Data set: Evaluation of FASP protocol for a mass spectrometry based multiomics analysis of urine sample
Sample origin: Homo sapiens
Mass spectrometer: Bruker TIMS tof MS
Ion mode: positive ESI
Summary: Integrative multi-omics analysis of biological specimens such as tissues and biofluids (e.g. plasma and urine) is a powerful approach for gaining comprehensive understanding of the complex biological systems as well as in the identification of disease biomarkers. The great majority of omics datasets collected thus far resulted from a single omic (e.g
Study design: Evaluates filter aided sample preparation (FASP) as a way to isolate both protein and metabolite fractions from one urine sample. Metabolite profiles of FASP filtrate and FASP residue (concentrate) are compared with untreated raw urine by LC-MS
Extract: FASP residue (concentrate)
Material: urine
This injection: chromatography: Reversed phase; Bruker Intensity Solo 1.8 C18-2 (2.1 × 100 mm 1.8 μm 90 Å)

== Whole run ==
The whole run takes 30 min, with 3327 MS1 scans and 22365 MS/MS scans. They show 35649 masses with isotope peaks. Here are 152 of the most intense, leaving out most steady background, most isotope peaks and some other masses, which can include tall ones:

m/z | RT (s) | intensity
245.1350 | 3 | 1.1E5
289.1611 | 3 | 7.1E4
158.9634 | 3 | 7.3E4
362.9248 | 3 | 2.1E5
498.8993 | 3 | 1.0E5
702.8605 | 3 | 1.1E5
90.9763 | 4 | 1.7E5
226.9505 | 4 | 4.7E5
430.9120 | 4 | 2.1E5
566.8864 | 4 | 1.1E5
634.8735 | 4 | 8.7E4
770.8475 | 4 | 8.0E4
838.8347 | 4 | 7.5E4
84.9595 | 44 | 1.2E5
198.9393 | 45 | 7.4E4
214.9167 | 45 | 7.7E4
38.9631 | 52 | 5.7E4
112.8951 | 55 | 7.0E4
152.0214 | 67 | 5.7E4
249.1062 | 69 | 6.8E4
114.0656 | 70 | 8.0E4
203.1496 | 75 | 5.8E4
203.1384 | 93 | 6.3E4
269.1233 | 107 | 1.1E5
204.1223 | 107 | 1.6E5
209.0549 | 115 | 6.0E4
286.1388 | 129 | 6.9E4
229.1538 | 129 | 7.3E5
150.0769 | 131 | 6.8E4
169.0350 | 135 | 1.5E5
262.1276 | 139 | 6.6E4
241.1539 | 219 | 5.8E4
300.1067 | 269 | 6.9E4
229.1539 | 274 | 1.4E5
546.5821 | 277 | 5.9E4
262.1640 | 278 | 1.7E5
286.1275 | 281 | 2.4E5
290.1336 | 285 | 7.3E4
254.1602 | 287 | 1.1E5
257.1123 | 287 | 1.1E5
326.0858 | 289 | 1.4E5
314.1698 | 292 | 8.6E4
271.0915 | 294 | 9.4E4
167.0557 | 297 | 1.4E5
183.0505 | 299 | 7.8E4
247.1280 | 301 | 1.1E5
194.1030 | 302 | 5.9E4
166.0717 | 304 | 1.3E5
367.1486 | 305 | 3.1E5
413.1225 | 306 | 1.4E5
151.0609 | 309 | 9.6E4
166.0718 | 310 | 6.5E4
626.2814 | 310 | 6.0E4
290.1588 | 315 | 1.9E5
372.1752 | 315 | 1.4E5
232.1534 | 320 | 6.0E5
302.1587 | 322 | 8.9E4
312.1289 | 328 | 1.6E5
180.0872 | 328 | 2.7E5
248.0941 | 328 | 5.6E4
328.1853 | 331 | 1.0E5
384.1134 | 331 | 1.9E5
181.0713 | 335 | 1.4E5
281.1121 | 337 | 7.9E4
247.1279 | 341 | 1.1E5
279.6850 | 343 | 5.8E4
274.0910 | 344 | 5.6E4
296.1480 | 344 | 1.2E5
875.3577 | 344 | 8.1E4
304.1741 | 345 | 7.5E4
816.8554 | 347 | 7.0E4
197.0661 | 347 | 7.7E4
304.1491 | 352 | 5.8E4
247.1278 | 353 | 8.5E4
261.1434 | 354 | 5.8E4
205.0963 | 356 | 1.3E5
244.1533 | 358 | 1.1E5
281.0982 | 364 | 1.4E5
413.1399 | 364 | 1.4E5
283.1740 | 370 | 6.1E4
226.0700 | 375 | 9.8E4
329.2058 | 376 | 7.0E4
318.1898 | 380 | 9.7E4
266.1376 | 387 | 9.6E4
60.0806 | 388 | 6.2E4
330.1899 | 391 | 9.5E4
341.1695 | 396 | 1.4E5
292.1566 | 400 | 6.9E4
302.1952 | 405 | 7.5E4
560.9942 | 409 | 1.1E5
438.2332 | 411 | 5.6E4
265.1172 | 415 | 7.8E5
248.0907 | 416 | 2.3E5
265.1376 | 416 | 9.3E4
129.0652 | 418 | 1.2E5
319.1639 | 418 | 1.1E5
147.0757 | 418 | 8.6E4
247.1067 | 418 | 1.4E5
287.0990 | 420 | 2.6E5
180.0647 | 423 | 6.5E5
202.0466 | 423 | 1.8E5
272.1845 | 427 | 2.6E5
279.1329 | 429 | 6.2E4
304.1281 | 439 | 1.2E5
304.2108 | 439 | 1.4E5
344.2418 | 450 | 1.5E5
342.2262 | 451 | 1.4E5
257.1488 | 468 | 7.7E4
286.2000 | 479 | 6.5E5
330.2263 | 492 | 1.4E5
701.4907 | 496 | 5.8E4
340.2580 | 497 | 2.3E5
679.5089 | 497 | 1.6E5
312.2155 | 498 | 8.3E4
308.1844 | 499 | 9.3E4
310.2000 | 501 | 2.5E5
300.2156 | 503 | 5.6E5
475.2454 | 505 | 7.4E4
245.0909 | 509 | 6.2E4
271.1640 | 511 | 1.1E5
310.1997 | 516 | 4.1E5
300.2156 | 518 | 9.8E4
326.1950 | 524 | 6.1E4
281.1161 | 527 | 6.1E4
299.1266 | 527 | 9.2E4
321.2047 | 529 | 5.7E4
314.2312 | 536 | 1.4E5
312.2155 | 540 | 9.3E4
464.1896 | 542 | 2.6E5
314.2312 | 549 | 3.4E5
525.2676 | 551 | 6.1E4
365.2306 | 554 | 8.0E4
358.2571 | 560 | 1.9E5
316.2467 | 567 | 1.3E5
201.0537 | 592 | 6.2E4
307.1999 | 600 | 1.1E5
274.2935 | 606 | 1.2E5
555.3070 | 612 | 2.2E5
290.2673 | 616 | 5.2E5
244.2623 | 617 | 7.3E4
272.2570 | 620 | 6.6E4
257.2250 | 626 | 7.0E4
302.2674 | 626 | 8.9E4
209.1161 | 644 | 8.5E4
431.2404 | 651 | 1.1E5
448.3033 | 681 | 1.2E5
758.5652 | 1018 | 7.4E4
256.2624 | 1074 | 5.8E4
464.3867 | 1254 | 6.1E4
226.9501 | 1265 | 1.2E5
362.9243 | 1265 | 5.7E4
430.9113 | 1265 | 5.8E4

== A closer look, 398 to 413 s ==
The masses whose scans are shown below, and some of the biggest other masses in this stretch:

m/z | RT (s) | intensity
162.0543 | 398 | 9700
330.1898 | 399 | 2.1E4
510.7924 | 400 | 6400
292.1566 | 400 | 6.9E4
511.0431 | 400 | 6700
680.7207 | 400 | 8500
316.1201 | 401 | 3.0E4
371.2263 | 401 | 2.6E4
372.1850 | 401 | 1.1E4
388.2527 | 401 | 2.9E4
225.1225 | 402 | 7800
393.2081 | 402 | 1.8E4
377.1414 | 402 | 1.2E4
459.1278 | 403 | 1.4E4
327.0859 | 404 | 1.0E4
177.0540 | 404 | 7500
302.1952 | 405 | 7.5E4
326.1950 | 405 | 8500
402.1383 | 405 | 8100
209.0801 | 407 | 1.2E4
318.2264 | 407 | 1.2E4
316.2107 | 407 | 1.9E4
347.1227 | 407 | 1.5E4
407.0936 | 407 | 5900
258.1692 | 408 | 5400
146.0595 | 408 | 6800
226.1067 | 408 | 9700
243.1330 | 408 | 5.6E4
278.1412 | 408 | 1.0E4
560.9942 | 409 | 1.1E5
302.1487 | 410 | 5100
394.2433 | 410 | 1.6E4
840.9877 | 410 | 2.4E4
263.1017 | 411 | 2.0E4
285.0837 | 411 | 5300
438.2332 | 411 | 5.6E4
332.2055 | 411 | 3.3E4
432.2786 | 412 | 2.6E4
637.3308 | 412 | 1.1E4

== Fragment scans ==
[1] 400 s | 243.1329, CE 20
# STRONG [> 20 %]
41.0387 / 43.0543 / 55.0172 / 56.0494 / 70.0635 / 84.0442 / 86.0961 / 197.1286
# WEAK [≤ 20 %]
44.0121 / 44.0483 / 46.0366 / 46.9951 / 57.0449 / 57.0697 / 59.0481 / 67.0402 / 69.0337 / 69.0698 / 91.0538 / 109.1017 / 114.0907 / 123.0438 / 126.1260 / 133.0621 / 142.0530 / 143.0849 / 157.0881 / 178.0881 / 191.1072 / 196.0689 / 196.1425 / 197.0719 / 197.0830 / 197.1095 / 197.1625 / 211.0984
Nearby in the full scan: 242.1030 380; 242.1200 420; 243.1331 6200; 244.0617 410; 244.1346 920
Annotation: C11H19N2O4+; most likely C11H18N2O4 as [M+H]+. No structure assigned. Estimated probability 0.92.
Peak assignments:
- m/z 41.0387 C3H5+
- m/z 43.0543 C3H7+
- m/z 44.0121 CH2NO+
- m/z 44.0483 C2H6N+
- m/z 55.0172 C3H3O+
- m/z 56.0494 C3H6N+
- m/z 57.0449 C2H5N2+
- m/z 57.0697 C4H9+
- m/z 59.0481 C3H7O+
- m/z 69.0337 C4H5O+
- m/z 69.0698 C5H9+
- m/z 84.0442 C4H6NO+
- m/z 86.0961 C5H12N+
- m/z 91.0538 C7H7+
- m/z 109.1017 C8H13+
- m/z 114.0907 C6H12NO+
- m/z 123.0438 C7H7O2+
- m/z 197.1286 C10H17N2O2+

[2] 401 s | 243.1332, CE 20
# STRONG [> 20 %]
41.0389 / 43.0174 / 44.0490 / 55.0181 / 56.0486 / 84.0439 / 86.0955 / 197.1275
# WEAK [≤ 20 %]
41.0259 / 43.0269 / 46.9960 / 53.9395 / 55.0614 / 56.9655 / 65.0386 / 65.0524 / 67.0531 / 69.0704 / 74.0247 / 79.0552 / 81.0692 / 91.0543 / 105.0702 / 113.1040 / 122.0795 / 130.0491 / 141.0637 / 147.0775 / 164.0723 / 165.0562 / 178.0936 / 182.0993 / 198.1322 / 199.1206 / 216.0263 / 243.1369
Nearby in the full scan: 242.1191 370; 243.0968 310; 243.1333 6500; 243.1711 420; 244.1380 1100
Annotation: Composition C11H19N2O4+; not identified further. Estimated probability 0.91.
Peak assignments:
- m/z 41.0389 C3H5+
- m/z 43.0174 C2H3O+
- m/z 44.0490 C2H6N+
- m/z 55.0181 C3H3O+
- m/z 56.0486 C3H6N+
- m/z 65.0386 C5H5+
- m/z 67.0531 C5H7+
- m/z 69.0704 C5H9+
- m/z 81.0692 C6H9+
- m/z 84.0439 C4H6NO+
- m/z 86.0955 C5H12N+
- m/z 91.0543 C7H7+
- m/z 105.0702 C8H9+
- m/z 130.0491 C5H8NO3+
- m/z 197.1275 C10H17N2O2+

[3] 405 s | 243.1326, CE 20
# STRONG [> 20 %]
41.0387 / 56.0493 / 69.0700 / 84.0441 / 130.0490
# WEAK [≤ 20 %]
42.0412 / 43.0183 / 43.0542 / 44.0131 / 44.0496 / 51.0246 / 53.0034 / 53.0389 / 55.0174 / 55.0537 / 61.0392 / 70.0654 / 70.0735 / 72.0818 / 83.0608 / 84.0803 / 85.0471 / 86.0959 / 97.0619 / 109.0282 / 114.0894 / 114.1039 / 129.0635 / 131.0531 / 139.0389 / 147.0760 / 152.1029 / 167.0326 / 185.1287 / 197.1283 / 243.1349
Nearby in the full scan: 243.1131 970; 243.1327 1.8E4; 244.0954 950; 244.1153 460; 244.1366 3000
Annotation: C11H19N2O4+; most likely C11H18N2O4 as [M+H]+. No structure assigned. Estimated probability 0.98. Likely class: Carboxylic acids and derivatives.
Peak assignments:
- m/z 41.0387 C3H5+
- m/z 43.0183 C2H3O+
- m/z 43.0542 C3H7+
- m/z 44.0131 CH2NO+
- m/z 44.0496 C2H6N+
- m/z 55.0537 C4H7+
- m/z 56.0493 C3H6N+
- m/z 69.0700 C5H9+
- m/z 70.0654 C4H8N+
- m/z 83.0608 C4H7N2+
- m/z 84.0441 C4H6NO+
- m/z 84.0803 C5H10N+
- m/z 86.0959 C5H12N+
- m/z 130.0490 C5H8NO3+
- m/z 147.0760 C5H11N2O3+
- m/z 197.1283 C10H17N2O2+
- m/z 243.1349 precursor

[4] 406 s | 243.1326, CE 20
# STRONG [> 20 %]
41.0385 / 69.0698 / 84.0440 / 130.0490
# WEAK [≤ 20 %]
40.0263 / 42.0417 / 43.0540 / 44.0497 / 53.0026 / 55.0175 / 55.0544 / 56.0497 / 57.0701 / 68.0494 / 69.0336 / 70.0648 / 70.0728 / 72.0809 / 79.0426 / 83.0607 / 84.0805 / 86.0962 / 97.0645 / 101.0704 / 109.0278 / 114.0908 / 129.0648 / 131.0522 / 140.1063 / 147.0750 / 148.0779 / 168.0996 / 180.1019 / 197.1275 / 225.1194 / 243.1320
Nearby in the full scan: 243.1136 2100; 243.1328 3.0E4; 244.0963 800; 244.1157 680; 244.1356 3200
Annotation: C11H19N2O4+; most likely C11H18N2O4 as [M+H]+. No structure assigned. Estimated probability 0.98. Likely class: Carboxylic acids and derivatives.
Peak assignments:
- m/z 41.0385 C3H5+
- m/z 43.0540 C3H7+
- m/z 53.0026 C3HO+
- m/z 55.0544 C4H7+
- m/z 56.0497 C3H6N+
- m/z 69.0698 C5H9+
- m/z 70.0648 C4H8N+
- m/z 83.0607 C4H7N2+
- m/z 84.0440 C4H6NO+
- m/z 84.0805 C5H10N+
- m/z 86.0962 C5H12N+
- m/z 101.0704 C4H9N2O+
- m/z 129.0648 C5H9N2O2+
- m/z 130.0490 C5H8NO3+
- m/z 147.0750 C5H11N2O3+
- m/z 197.1275 C10H17N2O2+
- m/z 243.1320 precursor

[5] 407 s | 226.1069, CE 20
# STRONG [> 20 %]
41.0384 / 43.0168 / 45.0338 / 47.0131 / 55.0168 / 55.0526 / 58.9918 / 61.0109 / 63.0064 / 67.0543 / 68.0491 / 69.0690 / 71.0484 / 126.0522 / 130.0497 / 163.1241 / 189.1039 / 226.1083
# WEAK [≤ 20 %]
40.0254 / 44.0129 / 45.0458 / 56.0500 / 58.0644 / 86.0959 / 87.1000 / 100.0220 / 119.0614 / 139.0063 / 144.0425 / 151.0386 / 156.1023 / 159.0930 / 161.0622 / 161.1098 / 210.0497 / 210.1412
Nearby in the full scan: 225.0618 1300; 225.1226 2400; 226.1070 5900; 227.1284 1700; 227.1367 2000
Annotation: C11H16NO4+; most likely C11H15NO4 as [M+H]+. No structure assigned. A better scan would help confirm this. Estimated probability 0.77.
Possible structures for C11H15NO4 [M+H]+ (probability):
- 23% CC(C)(C)C1OC(=O)C2(C=O)CCC(=O)N12
- 6% CC=CC=CC(=O)N1CC(O)CC1C(=O)O
- 71% other
Peak assignments:
- m/z 41.0384 C3H5+
- m/z 43.0168 C2H3O+
- m/z 44.0129 CH2NO+
- m/z 45.0338 C2H5O+
- m/z 47.0131 CH3O2+
- m/z 55.0168 C3H3O+
- m/z 56.0500 C3H6N+
- m/z 58.0644 C3H8N+
- m/z 67.0543 C5H7+
- m/z 68.0491 C4H6N+
- m/z 69.0690 C5H9+
- m/z 71.0484 C4H7O+
- m/z 86.0959 C5H12N+
- m/z 130.0497 C5H8NO3+
- m/z 151.0386 C8H7O3+
- m/z 226.1083 precursor

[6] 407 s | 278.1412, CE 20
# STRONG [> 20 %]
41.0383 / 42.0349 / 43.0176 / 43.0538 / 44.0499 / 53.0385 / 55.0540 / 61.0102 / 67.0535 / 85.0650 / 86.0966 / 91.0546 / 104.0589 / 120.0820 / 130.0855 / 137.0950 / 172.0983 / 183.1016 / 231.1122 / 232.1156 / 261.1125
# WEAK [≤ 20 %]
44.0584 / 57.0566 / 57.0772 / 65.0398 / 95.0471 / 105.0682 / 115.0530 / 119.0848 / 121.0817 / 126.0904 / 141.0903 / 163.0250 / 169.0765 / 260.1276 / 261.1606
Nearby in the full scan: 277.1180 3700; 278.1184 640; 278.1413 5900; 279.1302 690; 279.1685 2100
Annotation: By mass alone: 141.0903 C8H13O2+, 130.0855 C6H12NO2+, 119.0848 C9H11+, 86.0966 C5H12N+, 85.0650 C5H9O+, 67.0535 C5H7+, 55.0540 C4H7+, 53.0385 C4H5+, 44.0499 C2H6N+, 43.0538 C3H7+, 43.0176 C2H3O+, 41.0383 C3H5+. Possible markers: 86.0966 (leucine or isoleucine immonium). Formula: undetermined. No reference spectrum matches.

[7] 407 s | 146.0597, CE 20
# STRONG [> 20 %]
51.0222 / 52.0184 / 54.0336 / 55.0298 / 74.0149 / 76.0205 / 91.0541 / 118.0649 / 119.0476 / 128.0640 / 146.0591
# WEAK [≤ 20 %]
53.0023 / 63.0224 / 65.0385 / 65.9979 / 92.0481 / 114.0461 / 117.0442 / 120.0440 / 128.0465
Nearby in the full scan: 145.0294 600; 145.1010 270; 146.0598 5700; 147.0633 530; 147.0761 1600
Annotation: Composition C9H8NO+; not identified further. Estimated probability 0.91.
Peak assignments:
- m/z 51.0222 C4H3+
- m/z 52.0184 C3H2N+
- m/z 53.0023 C3HO+
- m/z 54.0336 C3H4N+
- m/z 63.0224 C5H3+
- m/z 65.0385 C5H5+
- m/z 65.9979 C3NO+
- m/z 91.0541 C7H7+
- m/z 118.0649 C8H8N+
- m/z 120.0440 C7H6NO+
- m/z 146.0591 precursor

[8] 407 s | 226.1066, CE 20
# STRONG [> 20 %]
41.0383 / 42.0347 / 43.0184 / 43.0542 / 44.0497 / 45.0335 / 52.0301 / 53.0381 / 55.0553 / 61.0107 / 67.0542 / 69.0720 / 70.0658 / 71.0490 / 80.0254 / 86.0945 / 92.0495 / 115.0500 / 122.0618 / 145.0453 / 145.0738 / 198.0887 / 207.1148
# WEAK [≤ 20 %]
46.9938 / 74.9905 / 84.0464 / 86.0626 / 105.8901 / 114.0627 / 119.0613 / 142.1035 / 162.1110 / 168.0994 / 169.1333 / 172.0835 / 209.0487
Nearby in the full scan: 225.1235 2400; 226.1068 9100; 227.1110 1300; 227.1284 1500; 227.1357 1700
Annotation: Composition C11H16NO4+; not identified further. A better scan would help confirm this.

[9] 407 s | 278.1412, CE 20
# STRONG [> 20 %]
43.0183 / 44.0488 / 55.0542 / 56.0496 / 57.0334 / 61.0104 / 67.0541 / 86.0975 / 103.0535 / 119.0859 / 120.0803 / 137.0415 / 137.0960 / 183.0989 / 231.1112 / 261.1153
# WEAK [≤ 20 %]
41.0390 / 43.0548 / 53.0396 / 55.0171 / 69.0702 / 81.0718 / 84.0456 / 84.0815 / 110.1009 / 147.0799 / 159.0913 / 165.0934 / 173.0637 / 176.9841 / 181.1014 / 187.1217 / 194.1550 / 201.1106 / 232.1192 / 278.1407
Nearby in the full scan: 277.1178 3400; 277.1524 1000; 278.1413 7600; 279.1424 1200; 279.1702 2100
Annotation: Tentative composition C12H24NO4S+. Estimated probability 0.54.
Peak assignments:
- m/z 41.0390 C3H5+
- m/z 43.0183 C2H3O+
- m/z 43.0548 C3H7+
- m/z 44.0488 C2H6N+
- m/z 55.0171 C3H3O+
- m/z 55.0542 C4H7+
- m/z 56.0496 C3H6N+
- m/z 57.0334 C3H5O+
- m/z 61.0104 C2H5S+
- m/z 67.0541 C5H7+
- m/z 69.0702 C5H9+
- m/z 103.0535 C8H7+
- m/z 119.0859 C9H11+
- m/z 120.0803 C8H10N+
- m/z 137.0415 C8H9S+
- m/z 137.0960 C9H13O+
- m/z 147.0799 C10H11O+
- m/z 165.0934 C7H17O2S+
- m/z 201.1106 C10H17O4+
- m/z 261.1153 C12H21O4S+
- m/z 278.1407 precursor

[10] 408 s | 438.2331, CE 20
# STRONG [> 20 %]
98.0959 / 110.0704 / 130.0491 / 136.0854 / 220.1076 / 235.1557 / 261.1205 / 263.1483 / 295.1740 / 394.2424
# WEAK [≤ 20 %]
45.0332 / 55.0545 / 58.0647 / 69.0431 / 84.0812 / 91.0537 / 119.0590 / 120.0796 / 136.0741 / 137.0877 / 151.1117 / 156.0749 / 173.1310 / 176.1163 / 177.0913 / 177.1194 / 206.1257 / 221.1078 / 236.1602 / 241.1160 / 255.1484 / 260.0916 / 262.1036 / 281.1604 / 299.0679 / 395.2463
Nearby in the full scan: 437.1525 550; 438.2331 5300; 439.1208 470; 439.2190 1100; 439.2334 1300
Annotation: Neutral losses: C8H13NO5 to 235.1557. By mass alone: 151.1117 C10H15O+, 130.0491 C5H8NO3+, 110.0704 C5H8N3+, 98.0959 C6H12N+, 91.0537 C7H7+, 58.0647 C3H8N+, 55.0545 C4H7+, 45.0332 C2H5O+. Possible markers: 110.0704 (histidine immonium). Formula: undetermined. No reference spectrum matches.

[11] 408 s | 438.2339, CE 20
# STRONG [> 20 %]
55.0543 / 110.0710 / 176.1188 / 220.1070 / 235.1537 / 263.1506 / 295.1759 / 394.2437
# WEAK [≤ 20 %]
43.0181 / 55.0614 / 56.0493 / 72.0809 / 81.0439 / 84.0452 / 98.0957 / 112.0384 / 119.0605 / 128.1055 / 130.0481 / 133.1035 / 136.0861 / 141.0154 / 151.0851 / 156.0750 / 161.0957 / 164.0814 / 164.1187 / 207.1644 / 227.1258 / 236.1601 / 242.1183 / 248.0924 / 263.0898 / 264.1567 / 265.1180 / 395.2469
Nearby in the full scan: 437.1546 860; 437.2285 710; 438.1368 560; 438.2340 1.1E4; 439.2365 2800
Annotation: Neutral losses: CO2 to 394.2437. By mass alone: 136.0861 C7H10N3+, 119.0605 C7H7N2+, 112.0384 C5H6NO2+, 110.0710 C5H8N3+, 98.0957 C6H12N+, 81.0439 C4H5N2+, 56.0493 C3H6N+, 55.0543 C4H7+, 43.0181 C2H3O+. Possible markers: 110.0710 (histidine immonium). Formula: undetermined. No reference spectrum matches.

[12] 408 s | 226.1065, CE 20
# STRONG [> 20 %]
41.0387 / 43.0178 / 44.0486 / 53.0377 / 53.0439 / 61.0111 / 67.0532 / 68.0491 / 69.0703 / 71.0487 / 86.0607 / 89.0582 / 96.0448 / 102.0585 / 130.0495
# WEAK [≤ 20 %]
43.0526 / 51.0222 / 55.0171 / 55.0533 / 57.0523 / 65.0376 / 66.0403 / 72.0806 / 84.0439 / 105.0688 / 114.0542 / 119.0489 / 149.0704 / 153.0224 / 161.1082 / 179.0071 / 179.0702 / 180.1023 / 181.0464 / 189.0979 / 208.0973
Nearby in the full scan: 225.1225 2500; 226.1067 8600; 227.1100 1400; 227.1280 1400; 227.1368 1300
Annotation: C11H16NO4+; most likely C11H15NO4 as [M+H]+. No structure assigned. Estimated probability 0.83.
Possible structures for C11H15NO4 [M+H]+ (probability):
- 26% CC(C)(C)C1OC(=O)C2(C=O)CCC(=O)N12
- 6% CC=CC=CC(=O)N1CC(O)CC1C(=O)O
- 68% other
Peak assignments:
- m/z 41.0387 C3H5+
- m/z 43.0178 C2H3O+
- m/z 44.0486 C2H6N+
- m/z 51.0222 C4H3+
- m/z 53.0377 C4H5+
- m/z 55.0171 C3H3O+
- m/z 55.0533 C4H7+
- m/z 65.0376 C5H5+
- m/z 67.0532 C5H7+
- m/z 68.0491 C4H6N+
- m/z 69.0703 C5H9+
- m/z 71.0487 C4H7O+
- m/z 72.0806 C4H10N+
- m/z 84.0439 C4H6NO+
- m/z 86.0607 C4H8NO+
- m/z 96.0448 C5H6NO+
- m/z 105.0688 C8H9+
- m/z 114.0542 C5H8NO2+
- m/z 119.0489 C8H7O+
- m/z 130.0495 C5H8NO3+
- m/z 179.0702 C10H11O3+

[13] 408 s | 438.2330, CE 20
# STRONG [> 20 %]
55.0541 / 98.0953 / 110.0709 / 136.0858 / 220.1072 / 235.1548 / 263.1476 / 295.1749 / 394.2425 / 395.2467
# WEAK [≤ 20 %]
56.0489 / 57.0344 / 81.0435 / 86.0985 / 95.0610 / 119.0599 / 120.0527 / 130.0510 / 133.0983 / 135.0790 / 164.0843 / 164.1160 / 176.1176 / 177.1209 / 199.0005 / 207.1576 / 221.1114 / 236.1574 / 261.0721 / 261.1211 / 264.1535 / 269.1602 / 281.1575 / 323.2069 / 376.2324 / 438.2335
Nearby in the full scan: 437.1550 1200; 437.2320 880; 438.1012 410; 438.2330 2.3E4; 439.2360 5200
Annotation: Neutral losses: CO2 to 394.2425, C8H13NO5 to 235.1548. By mass alone: 136.0858 C7H10N3+, 119.0599 C7H7N2+, 110.0709 C5H8N3+, 56.0489 C3H6N+, 55.0541 C4H7+. Possible markers: 110.0709 (histidine immonium). Candidate ion formulas, none certain: C20H32N5O6+ 0.29. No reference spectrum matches.

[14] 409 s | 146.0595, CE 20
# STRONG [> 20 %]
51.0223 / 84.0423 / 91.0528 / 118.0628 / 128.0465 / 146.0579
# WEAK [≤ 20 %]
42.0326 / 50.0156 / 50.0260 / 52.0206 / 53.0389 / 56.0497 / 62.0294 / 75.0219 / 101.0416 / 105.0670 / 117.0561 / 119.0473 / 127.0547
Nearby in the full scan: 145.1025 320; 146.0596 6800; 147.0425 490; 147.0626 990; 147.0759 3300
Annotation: By mass alone: 56.0497 C3H6N+, 53.0389 C4H5+, 51.0223 C4H3+. Formula: undetermined. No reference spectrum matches.

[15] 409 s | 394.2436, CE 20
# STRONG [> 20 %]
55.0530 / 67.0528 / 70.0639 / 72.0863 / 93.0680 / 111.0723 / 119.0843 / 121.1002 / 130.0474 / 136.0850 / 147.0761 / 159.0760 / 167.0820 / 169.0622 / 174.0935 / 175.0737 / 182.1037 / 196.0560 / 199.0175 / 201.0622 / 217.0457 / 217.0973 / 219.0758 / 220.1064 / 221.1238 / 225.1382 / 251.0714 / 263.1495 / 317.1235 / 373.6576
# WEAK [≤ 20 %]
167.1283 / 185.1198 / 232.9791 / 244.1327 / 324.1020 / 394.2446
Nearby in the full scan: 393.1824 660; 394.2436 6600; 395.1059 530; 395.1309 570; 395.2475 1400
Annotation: By mass alone: 167.1283 C8H15N4+, 159.0760 C6H11N2O3+, 147.0761 C5H11N2O3+, 121.1002 C9H13+. Formula: undetermined. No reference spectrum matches.

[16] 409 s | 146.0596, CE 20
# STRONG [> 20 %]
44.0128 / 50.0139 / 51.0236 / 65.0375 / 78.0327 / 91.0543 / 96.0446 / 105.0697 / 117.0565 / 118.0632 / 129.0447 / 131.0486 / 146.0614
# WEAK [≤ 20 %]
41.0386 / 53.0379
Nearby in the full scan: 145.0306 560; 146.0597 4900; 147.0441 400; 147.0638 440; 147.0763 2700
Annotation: By mass alone: 96.0446 C5H6NO+, 91.0543 C7H7+, 53.0379 C4H5+, 41.0386 C3H5+. Possible markers: 91.0543 (benzyl or tropylium). Formula: undetermined. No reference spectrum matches.

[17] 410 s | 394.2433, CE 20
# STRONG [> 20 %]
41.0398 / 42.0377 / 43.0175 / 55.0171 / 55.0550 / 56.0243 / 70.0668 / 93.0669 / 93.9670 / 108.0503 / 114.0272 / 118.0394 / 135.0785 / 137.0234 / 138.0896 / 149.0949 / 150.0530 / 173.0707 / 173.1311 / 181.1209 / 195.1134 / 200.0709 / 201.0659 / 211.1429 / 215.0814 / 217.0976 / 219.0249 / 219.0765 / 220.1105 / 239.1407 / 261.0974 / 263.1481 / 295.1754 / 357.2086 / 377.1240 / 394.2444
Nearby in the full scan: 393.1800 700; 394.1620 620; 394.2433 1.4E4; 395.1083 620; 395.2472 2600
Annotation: By mass alone: 118.0394 C6H4N3+, 55.0171 C3H3O+, 43.0175 C2H3O+. Formula: undetermined. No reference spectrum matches.

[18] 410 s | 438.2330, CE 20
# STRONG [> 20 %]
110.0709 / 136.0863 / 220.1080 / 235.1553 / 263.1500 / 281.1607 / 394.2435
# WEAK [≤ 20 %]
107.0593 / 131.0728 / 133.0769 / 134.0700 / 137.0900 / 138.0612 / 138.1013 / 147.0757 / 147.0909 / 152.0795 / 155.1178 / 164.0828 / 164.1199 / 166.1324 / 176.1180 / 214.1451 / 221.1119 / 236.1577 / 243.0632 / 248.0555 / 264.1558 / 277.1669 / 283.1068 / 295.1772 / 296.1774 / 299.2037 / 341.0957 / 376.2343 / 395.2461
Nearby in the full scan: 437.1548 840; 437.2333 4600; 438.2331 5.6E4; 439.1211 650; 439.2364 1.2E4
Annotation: Neutral losses: CO2 to 394.2435, C8H13NO5 to 235.1553. By mass alone: 155.1178 C8H15N2O+, 136.0863 C7H10N3+, 110.0709 C5H8N3+. Possible markers: 110.0709 (histidine immonium). Candidate ion formulas, none certain: C20H32N5O6+ 0.25. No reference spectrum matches.

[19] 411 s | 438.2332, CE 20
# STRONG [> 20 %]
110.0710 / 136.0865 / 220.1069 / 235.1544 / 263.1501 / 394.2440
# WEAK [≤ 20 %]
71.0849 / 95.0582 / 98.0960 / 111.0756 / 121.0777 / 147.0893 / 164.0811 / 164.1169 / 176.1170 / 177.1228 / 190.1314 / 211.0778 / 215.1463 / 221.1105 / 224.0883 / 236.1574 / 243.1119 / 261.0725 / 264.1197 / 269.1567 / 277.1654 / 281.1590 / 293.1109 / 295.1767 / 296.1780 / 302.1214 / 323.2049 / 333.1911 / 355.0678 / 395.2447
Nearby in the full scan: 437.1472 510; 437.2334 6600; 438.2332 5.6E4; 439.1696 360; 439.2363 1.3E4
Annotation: Neutral losses: CO2 to 394.2440, C8H13NO5 to 235.1544. By mass alone: 136.0865 C7H10N3+, 110.0710 C5H8N3+. Possible markers: 110.0710 (histidine immonium). Candidate ion formulas, none certain: C20H32N5O6+ 0.17. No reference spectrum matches.

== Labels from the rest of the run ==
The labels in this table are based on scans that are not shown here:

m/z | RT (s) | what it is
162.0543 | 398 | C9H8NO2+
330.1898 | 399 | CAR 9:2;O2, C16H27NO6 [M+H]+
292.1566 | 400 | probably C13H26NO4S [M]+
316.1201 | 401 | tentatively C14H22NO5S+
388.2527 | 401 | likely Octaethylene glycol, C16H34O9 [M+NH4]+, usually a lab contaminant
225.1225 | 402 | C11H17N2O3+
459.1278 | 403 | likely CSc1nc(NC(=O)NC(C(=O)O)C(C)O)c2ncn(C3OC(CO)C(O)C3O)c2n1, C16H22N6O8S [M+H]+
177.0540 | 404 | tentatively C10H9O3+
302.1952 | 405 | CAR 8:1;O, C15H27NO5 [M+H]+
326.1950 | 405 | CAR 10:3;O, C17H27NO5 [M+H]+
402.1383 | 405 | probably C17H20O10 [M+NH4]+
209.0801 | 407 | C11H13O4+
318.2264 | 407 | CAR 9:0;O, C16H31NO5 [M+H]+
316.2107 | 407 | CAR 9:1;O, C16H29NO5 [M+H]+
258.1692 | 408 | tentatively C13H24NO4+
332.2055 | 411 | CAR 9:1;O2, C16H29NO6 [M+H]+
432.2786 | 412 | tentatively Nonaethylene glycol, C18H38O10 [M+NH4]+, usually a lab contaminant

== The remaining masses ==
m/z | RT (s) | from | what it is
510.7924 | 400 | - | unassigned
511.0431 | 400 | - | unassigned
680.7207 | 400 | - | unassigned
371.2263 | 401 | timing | probably [M+H]+ of the molecule that gives 388.2527 (likely Octaethylene glycol), usually a lab contaminant
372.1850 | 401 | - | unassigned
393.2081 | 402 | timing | probably [M+Na]+ of the molecule that gives 388.2527 (likely Octaethylene glycol), usually a lab contaminant
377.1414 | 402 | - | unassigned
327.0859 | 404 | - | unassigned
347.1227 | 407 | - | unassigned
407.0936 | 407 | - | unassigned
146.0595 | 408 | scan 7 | C9H8NO+
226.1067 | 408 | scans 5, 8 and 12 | probably C11H15NO4 [M+H]+
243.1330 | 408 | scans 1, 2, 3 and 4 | probably C11H18N2O4 [M+H]+
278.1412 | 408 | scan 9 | tentatively C12H24NO4S+
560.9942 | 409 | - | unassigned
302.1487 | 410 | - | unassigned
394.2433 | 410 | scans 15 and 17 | unassigned
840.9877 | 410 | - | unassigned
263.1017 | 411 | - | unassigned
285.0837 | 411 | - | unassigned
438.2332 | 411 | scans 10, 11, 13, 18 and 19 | unassigned
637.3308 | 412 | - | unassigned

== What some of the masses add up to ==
- At 401 s, 3 masses probably come from one molecule, likely Octaethylene glycol (C16H34O9), usually a lab contaminant: 388.2527 [M+NH4]+, 371.2263 [M+H]+ and 393.2081 [M+Na]+.